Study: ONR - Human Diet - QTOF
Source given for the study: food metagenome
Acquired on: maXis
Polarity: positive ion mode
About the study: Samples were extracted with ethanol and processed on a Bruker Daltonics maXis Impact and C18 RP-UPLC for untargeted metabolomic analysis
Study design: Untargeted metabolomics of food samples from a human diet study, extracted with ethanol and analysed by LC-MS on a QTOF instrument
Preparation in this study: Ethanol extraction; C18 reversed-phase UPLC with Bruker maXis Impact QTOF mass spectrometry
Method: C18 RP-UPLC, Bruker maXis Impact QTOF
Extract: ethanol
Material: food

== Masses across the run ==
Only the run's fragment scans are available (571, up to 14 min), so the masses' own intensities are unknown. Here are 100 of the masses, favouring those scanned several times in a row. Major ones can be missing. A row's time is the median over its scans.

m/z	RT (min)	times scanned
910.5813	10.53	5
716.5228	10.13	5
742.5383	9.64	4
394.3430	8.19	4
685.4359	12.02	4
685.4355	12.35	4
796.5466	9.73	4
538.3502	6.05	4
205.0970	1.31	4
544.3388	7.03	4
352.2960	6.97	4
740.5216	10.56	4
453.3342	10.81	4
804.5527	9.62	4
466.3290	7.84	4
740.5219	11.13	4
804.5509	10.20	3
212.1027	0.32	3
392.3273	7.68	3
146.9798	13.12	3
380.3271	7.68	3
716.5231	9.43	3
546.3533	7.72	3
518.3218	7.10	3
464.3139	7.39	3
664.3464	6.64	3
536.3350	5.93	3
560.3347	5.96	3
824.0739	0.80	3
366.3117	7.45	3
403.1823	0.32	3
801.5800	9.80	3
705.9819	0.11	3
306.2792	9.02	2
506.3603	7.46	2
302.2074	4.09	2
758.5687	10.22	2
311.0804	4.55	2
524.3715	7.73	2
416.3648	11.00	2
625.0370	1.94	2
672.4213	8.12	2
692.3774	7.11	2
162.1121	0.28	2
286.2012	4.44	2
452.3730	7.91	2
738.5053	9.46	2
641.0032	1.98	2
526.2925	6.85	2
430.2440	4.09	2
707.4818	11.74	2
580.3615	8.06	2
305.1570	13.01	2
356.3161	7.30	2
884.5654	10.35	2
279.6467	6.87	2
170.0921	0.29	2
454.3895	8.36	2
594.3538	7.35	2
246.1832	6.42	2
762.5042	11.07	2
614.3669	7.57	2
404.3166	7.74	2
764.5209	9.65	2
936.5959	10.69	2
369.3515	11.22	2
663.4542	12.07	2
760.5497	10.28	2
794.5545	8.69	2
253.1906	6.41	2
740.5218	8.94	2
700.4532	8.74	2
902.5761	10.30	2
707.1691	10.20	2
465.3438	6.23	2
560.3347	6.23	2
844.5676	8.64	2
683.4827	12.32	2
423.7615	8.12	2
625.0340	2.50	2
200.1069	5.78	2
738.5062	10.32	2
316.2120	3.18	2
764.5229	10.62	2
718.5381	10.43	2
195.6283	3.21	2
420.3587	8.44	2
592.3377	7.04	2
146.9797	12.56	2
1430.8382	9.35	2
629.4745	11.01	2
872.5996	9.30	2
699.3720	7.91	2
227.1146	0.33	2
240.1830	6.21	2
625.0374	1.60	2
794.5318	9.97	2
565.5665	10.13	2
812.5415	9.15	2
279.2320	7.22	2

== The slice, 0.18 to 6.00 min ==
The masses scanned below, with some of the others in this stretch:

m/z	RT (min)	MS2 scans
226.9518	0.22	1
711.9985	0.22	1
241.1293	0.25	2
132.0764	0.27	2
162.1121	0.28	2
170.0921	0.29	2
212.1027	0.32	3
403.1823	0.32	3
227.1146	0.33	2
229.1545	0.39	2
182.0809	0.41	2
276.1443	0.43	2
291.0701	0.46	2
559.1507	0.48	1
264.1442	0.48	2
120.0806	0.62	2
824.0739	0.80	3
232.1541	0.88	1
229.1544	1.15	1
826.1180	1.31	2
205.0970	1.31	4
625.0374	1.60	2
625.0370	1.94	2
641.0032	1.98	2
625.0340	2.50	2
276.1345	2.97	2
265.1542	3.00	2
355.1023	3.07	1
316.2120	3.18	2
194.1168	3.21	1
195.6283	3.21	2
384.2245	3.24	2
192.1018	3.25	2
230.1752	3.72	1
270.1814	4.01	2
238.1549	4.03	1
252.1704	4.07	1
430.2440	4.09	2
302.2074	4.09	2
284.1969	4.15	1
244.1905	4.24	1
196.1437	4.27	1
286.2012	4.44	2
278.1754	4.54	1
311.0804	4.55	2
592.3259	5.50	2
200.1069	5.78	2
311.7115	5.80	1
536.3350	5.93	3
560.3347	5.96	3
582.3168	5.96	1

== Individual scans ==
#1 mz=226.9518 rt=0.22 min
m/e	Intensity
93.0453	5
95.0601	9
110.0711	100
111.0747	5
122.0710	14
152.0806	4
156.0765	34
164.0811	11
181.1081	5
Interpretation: Unassigned.

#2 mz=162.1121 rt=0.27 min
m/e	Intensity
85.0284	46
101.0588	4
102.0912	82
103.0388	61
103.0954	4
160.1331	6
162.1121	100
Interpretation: Composition C7H16NO3+; not identified further. (p = 1.00).
Peaks: m/z 162.1121 C7H16NO3+ precursor; m/z 103.0388 C4H7O3+; m/z 102.0912 C5H12NO+; m/z 101.0588 C5H9O2+; m/z 85.0284 C4H5O2+

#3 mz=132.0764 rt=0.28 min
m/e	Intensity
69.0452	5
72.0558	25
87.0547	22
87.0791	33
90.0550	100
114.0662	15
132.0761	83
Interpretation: C4H9N3O2, seen as [M+H]+. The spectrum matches Creatine, OC(=O)CN(C)C(=N)N (MSI level 2).
Peaks: m/z 132.0761 C4H10N3O2+ precursor; m/z 114.0662 C4H8N3O+; m/z 90.0550 C3H8NO2+; m/z 87.0547 C3H7N2O+; m/z 69.0452 C3H5N2+

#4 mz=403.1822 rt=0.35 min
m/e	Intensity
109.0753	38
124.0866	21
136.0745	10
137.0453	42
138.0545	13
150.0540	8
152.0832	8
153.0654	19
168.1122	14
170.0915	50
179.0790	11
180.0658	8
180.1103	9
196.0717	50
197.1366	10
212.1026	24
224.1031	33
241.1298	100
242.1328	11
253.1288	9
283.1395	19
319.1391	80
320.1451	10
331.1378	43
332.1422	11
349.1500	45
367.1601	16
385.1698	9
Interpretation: Likely formula C16H26N4O8 ([M+H]+, ion C16H27N4O8+). (p = 0.97).
Possible structures for C16H26N4O8 [M+H]+ (probability): Cn1cncc1CC(NC(=O)CCNCC(=O)C(O)C(O)C(O)CO)C(=O)O (in silico): 0.23; none of these: 0.77
Peaks: m/z 367.1601 C16H23N4O6+; m/z 349.1500 C16H21N4O5+; m/z 283.1395 C12H19N4O4+; m/z 253.1288 C11H17N4O3+; m/z 241.1298 C10H17N4O3+; m/z 224.1031 C10H14N3O3+; m/z 212.1026 C9H14N3O3+; m/z 196.0717 C8H10N3O3+; m/z 180.0658 C9H10NO3+; m/z 170.0915 C7H12N3O2+; m/z 168.1122 C8H14N3O+; m/z 153.0654 C7H9N2O2+; m/z 150.0540 C8H8NO2+; m/z 138.0545 C7H8NO2+; m/z 137.0453 C5H5N4O+; m/z 124.0866 C6H10N3+; m/z 109.0753 C6H9N2+

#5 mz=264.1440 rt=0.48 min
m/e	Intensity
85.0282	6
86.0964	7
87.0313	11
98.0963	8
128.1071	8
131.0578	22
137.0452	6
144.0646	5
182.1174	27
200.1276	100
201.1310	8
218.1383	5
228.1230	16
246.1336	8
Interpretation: Likely formula C11H21NO6 ([M+H]+, ion C11H22NO6+). (p = 0.98). Likely class: Carboxylic acids and derivatives.
Possible structures for C11H21NO6 [M+H]+ (probability): CC(C)CC(NCC(=O)C(O)C(O)CO)C(=O)O: 0.19; CC(C)CC(NCC1(O)OCC(O)C1O)C(=O)O (in silico): 0.16; none of these: 0.65
Peaks: m/z 246.1336 C11H20NO5+; m/z 228.1230 C11H18NO4+; m/z 218.1383 C10H20NO4+; m/z 200.1276 C10H18NO3+; m/z 182.1174 C10H16NO2+; m/z 144.0646 C6H10NO3+; m/z 137.0452 C4H9O5+; m/z 128.1071 C7H14NO+; m/z 98.0963 C6H12N+; m/z 86.0964 C5H12N+; m/z 85.0282 C4H5O2+

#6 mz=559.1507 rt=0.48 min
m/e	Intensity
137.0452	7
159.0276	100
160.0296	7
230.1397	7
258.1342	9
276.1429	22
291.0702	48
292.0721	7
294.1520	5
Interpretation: Composition C20H24N8NaO10+; not identified further. (p = 0.99).
Peaks: m/z 230.1397 C12H16N5+

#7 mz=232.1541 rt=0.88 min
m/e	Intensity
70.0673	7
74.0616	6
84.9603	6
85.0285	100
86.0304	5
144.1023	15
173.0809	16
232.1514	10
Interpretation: acylcarnitine; CAR 4:0; C11H21NO4; [M+H]+.
Peaks: m/z 232.1514 C11H22NO4+ precursor; m/z 173.0809 C8H13O4+; m/z 144.1023 C7H14NO2+; m/z 85.0285 C4H5O2+

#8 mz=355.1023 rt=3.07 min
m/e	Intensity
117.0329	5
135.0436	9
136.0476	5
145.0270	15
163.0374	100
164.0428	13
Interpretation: Composition C16H19O9+; not identified further. Another ion of the same compound would help confirm this.

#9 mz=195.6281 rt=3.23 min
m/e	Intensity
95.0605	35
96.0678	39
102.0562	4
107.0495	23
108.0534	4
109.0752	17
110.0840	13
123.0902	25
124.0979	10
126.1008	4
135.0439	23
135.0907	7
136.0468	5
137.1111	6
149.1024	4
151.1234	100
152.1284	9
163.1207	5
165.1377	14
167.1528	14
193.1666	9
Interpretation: No annotation.

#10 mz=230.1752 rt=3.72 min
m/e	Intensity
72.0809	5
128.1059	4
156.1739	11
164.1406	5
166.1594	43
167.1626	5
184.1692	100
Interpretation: Likely formula C12H23NO3 ([M+H]+, ion C12H24NO3+). (p = 0.95).
Peaks: m/z 184.1692 C11H22NO+; m/z 166.1594 C11H20N+; m/z 156.1739 C10H22N+; m/z 128.1059 C7H14NO+; m/z 72.0809 C4H10N+

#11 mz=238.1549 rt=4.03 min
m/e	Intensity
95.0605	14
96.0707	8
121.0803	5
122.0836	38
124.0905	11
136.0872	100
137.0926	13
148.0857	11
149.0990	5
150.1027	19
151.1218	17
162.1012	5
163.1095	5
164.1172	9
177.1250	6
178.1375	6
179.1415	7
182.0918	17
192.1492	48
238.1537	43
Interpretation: Composition C12H20N3O2+; not identified further. (p = 0.97).
Possible structures for C12H19N3O2 [M+H]+ (probability): CC(C)(C)c1nc2n(c1CC(=O)O)CCCN2: 0.25; none of these: 0.75
Peaks: m/z 238.1537 C12H20N3O2+ precursor; m/z 192.1492 C11H18N3+; m/z 182.0918 C8H12N3O2+; m/z 164.1172 C9H14N3+; m/z 151.1218 C9H15N2+; m/z 150.1027 C8H12N3+; m/z 148.0857 C8H10N3+; m/z 136.0872 C7H10N3+; m/z 122.0836 C7H10N2+•; m/z 95.0605 C5H7N2+

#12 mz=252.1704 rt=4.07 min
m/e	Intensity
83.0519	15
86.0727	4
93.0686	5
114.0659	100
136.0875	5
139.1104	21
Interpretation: Tentative composition C13H22N3O2+. Another ion of the same compound would help confirm this. (p = 0.82).
Peaks: m/z 136.0875 C7H10N3+; m/z 114.0659 C4H8N3O+

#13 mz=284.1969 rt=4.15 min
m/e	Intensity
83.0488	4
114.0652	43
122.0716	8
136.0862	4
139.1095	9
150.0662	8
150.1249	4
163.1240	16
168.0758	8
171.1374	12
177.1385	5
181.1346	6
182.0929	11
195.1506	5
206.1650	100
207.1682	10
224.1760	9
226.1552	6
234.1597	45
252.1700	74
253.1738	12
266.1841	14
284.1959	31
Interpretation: Likely formula C14H25N3O3 ([M+H]+, ion C14H26N3O3+). (p = 0.94).
Peaks: m/z 284.1959 C14H26N3O3+ precursor; m/z 252.1700 C13H22N3O2+; m/z 234.1597 C13H20N3O+; m/z 226.1552 C11H20N3O2+; m/z 224.1760 C12H22N3O+; m/z 206.1650 C12H20N3+; m/z 182.0929 C8H12N3O2+; m/z 177.1385 C11H17N2+; m/z 171.1374 C10H19O2+; m/z 168.0758 C7H10N3O2+; m/z 150.0662 C7H8N3O+; m/z 136.0862 C7H10N3+; m/z 122.0716 C6H8N3+; m/z 114.0652 C4H8N3O+; m/z 83.0488 C5H7O+

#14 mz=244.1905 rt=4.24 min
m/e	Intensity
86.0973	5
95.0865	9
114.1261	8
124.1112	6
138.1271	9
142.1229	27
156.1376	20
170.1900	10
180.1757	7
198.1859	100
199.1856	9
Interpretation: Tentative composition C13H26NO3+. The call may need more than this one scan.

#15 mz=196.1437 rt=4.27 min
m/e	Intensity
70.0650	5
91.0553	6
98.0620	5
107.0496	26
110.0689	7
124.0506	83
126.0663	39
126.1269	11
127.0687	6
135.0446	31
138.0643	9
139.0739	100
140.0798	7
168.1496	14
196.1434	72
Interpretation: Likely formula C10H17N3O ([M+H]+, ion C10H18N3O+). (p = 0.93).
Possible structures for C10H17N3O [M+H]+ (probability): CCCCCC=C1C(=O)NC(=N)N1C (in silico): 0.15; 4-[[methyl(pentyl)amino]methylidene]-1H-imidazol-5-one, CCCCCN(C)C=C1N=CNC1=O: 0.06; 2-amino-4-methyl-5-(3-methylbutyl)-1H-pyrimidin-6-one, Cc1nc(N)[nH]c(=O)c1CCC(C)C: 0.04; none of these: 0.75
Peaks: m/z 196.1434 C10H18N3O+ precursor; m/z 168.1496 C9H18N3+; m/z 139.0739 C6H9N3O+•; m/z 126.1269 C8H16N+; m/z 126.0663 C5H8N3O+; m/z 124.0506 C5H6N3O+; m/z 107.0496 C7H7O+; m/z 70.0650 C4H8N+

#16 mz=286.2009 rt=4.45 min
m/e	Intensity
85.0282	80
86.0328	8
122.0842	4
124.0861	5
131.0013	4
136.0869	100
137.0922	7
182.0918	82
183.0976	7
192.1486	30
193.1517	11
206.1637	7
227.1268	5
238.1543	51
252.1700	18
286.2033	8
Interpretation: Fragments with one fitting formula: 136.0869 C7H10N3+, 85.0282 C4H5O2+.

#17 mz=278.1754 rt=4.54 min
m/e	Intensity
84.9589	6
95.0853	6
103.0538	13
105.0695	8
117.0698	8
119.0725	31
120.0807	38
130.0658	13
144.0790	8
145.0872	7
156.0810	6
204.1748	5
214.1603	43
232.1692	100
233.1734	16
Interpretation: Likely formula C16H23NO3 ([M+H]+, ion C16H24NO3+). (p = 0.97).
Possible structures for C16H23NO3 [M+H]+ (probability): CCCCCC(=O)CNC(Cc1ccccc1)C(=O)O (in silico): 0.18; none of these: 0.82
Peaks: m/z 232.1692 C15H22NO+; m/z 204.1748 C14H22N+; m/z 130.0658 C9H8N+; m/z 120.0807 C8H10N+; m/z 119.0725 C8H9N+•; m/z 117.0698 C9H9+; m/z 105.0695 C8H9+; m/z 103.0538 C8H7+; m/z 95.0853 C7H11+

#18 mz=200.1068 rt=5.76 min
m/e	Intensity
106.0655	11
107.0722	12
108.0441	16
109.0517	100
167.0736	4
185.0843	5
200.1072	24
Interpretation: Likely formula C13H13NO ([M+H]+, ion C13H14NO+). (p = 0.99).
Peaks: m/z 200.1072 C13H14NO+ precursor; m/z 109.0517 C6H7NO+•; m/z 108.0441 C6H6NO+; m/z 107.0722 C7H9N+•; m/z 106.0655 C7H8N+

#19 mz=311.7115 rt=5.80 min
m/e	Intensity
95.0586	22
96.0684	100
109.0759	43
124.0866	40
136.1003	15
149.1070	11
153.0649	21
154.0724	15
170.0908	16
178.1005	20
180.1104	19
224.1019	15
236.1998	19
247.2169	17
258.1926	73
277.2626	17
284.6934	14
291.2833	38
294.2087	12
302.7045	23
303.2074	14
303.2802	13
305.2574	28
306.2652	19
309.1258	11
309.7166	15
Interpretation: Fragments with one fitting formula: 109.0759 C6H9N2+.

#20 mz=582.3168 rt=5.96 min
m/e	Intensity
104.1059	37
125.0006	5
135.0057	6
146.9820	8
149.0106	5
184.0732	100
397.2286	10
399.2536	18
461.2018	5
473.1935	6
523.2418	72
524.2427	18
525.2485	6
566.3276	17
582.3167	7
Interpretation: Composition C28H50NNaO8P+; not identified further. (p = 0.97). Likely class: Glycerophospholipids.
Peaks: m/z 582.3167 C28H50NNaO8P+ precursor; m/z 523.2418 C25H41NaO8P+; m/z 399.2536 C25H35O4+; m/z 146.9820 C2H5NaO4P+; m/z 135.0057 C5H4NaO3+; m/z 125.0006 C2H6O4P+; m/z 104.1059 C5H14NO+

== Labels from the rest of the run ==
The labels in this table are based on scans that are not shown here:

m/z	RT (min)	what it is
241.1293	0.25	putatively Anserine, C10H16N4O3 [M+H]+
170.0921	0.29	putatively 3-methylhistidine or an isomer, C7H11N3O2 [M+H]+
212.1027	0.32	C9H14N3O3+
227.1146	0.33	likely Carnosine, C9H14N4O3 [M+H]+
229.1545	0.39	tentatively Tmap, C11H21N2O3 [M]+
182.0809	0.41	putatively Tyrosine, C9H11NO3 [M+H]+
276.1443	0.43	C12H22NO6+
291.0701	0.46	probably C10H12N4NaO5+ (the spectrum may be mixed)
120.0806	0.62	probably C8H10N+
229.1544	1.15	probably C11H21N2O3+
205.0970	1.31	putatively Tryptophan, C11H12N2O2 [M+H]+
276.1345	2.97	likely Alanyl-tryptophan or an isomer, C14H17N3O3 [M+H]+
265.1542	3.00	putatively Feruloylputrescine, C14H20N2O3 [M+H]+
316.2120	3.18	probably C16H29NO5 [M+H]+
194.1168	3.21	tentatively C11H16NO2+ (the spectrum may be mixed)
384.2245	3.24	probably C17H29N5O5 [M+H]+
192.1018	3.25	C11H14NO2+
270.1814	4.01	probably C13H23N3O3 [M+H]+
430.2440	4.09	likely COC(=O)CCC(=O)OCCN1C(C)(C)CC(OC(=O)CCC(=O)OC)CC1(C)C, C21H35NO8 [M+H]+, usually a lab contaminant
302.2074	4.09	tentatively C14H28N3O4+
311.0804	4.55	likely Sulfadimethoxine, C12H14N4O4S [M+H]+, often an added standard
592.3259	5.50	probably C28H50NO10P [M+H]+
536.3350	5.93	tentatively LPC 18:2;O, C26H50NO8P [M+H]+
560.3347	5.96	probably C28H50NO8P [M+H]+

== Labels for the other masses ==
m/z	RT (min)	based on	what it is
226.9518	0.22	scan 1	unknown
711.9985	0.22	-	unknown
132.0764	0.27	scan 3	putatively Creatine, C4H9N3O2 [M+H]+
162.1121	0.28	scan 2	C7H16NO3+
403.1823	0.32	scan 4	probably C16H26N4O8 [M+H]+
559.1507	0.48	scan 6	C20H24N8NaO10+
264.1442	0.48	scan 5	probably C11H21NO6 [M+H]+
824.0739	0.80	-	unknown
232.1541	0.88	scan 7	CAR 4:0, C11H21NO4 [M+H]+
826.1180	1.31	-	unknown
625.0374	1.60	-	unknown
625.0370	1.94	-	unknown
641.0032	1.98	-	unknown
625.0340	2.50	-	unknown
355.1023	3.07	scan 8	probably C16H19O9+
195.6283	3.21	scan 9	unknown
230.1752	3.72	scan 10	probably C12H23NO3 [M+H]+
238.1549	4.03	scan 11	C12H20N3O2+
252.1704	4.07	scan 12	tentatively C13H22N3O2+
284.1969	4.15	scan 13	probably C14H25N3O3 [M+H]+
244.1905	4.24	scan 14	tentatively C13H26NO3+
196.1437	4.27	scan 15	probably C10H17N3O [M+H]+
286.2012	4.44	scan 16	unknown
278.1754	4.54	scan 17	probably C16H23NO3 [M+H]+
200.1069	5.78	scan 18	probably C13H13NO [M+H]+
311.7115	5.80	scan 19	unknown
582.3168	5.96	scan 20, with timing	probably [M+Na]+ of the molecule that gives 560.3347 (C28H50NO8P)

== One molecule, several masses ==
- At 5.96 min, 2 masses probably come from one molecule, C28H50NO8P: 560.3347 [M+H]+ and 582.3168 [M+Na]+.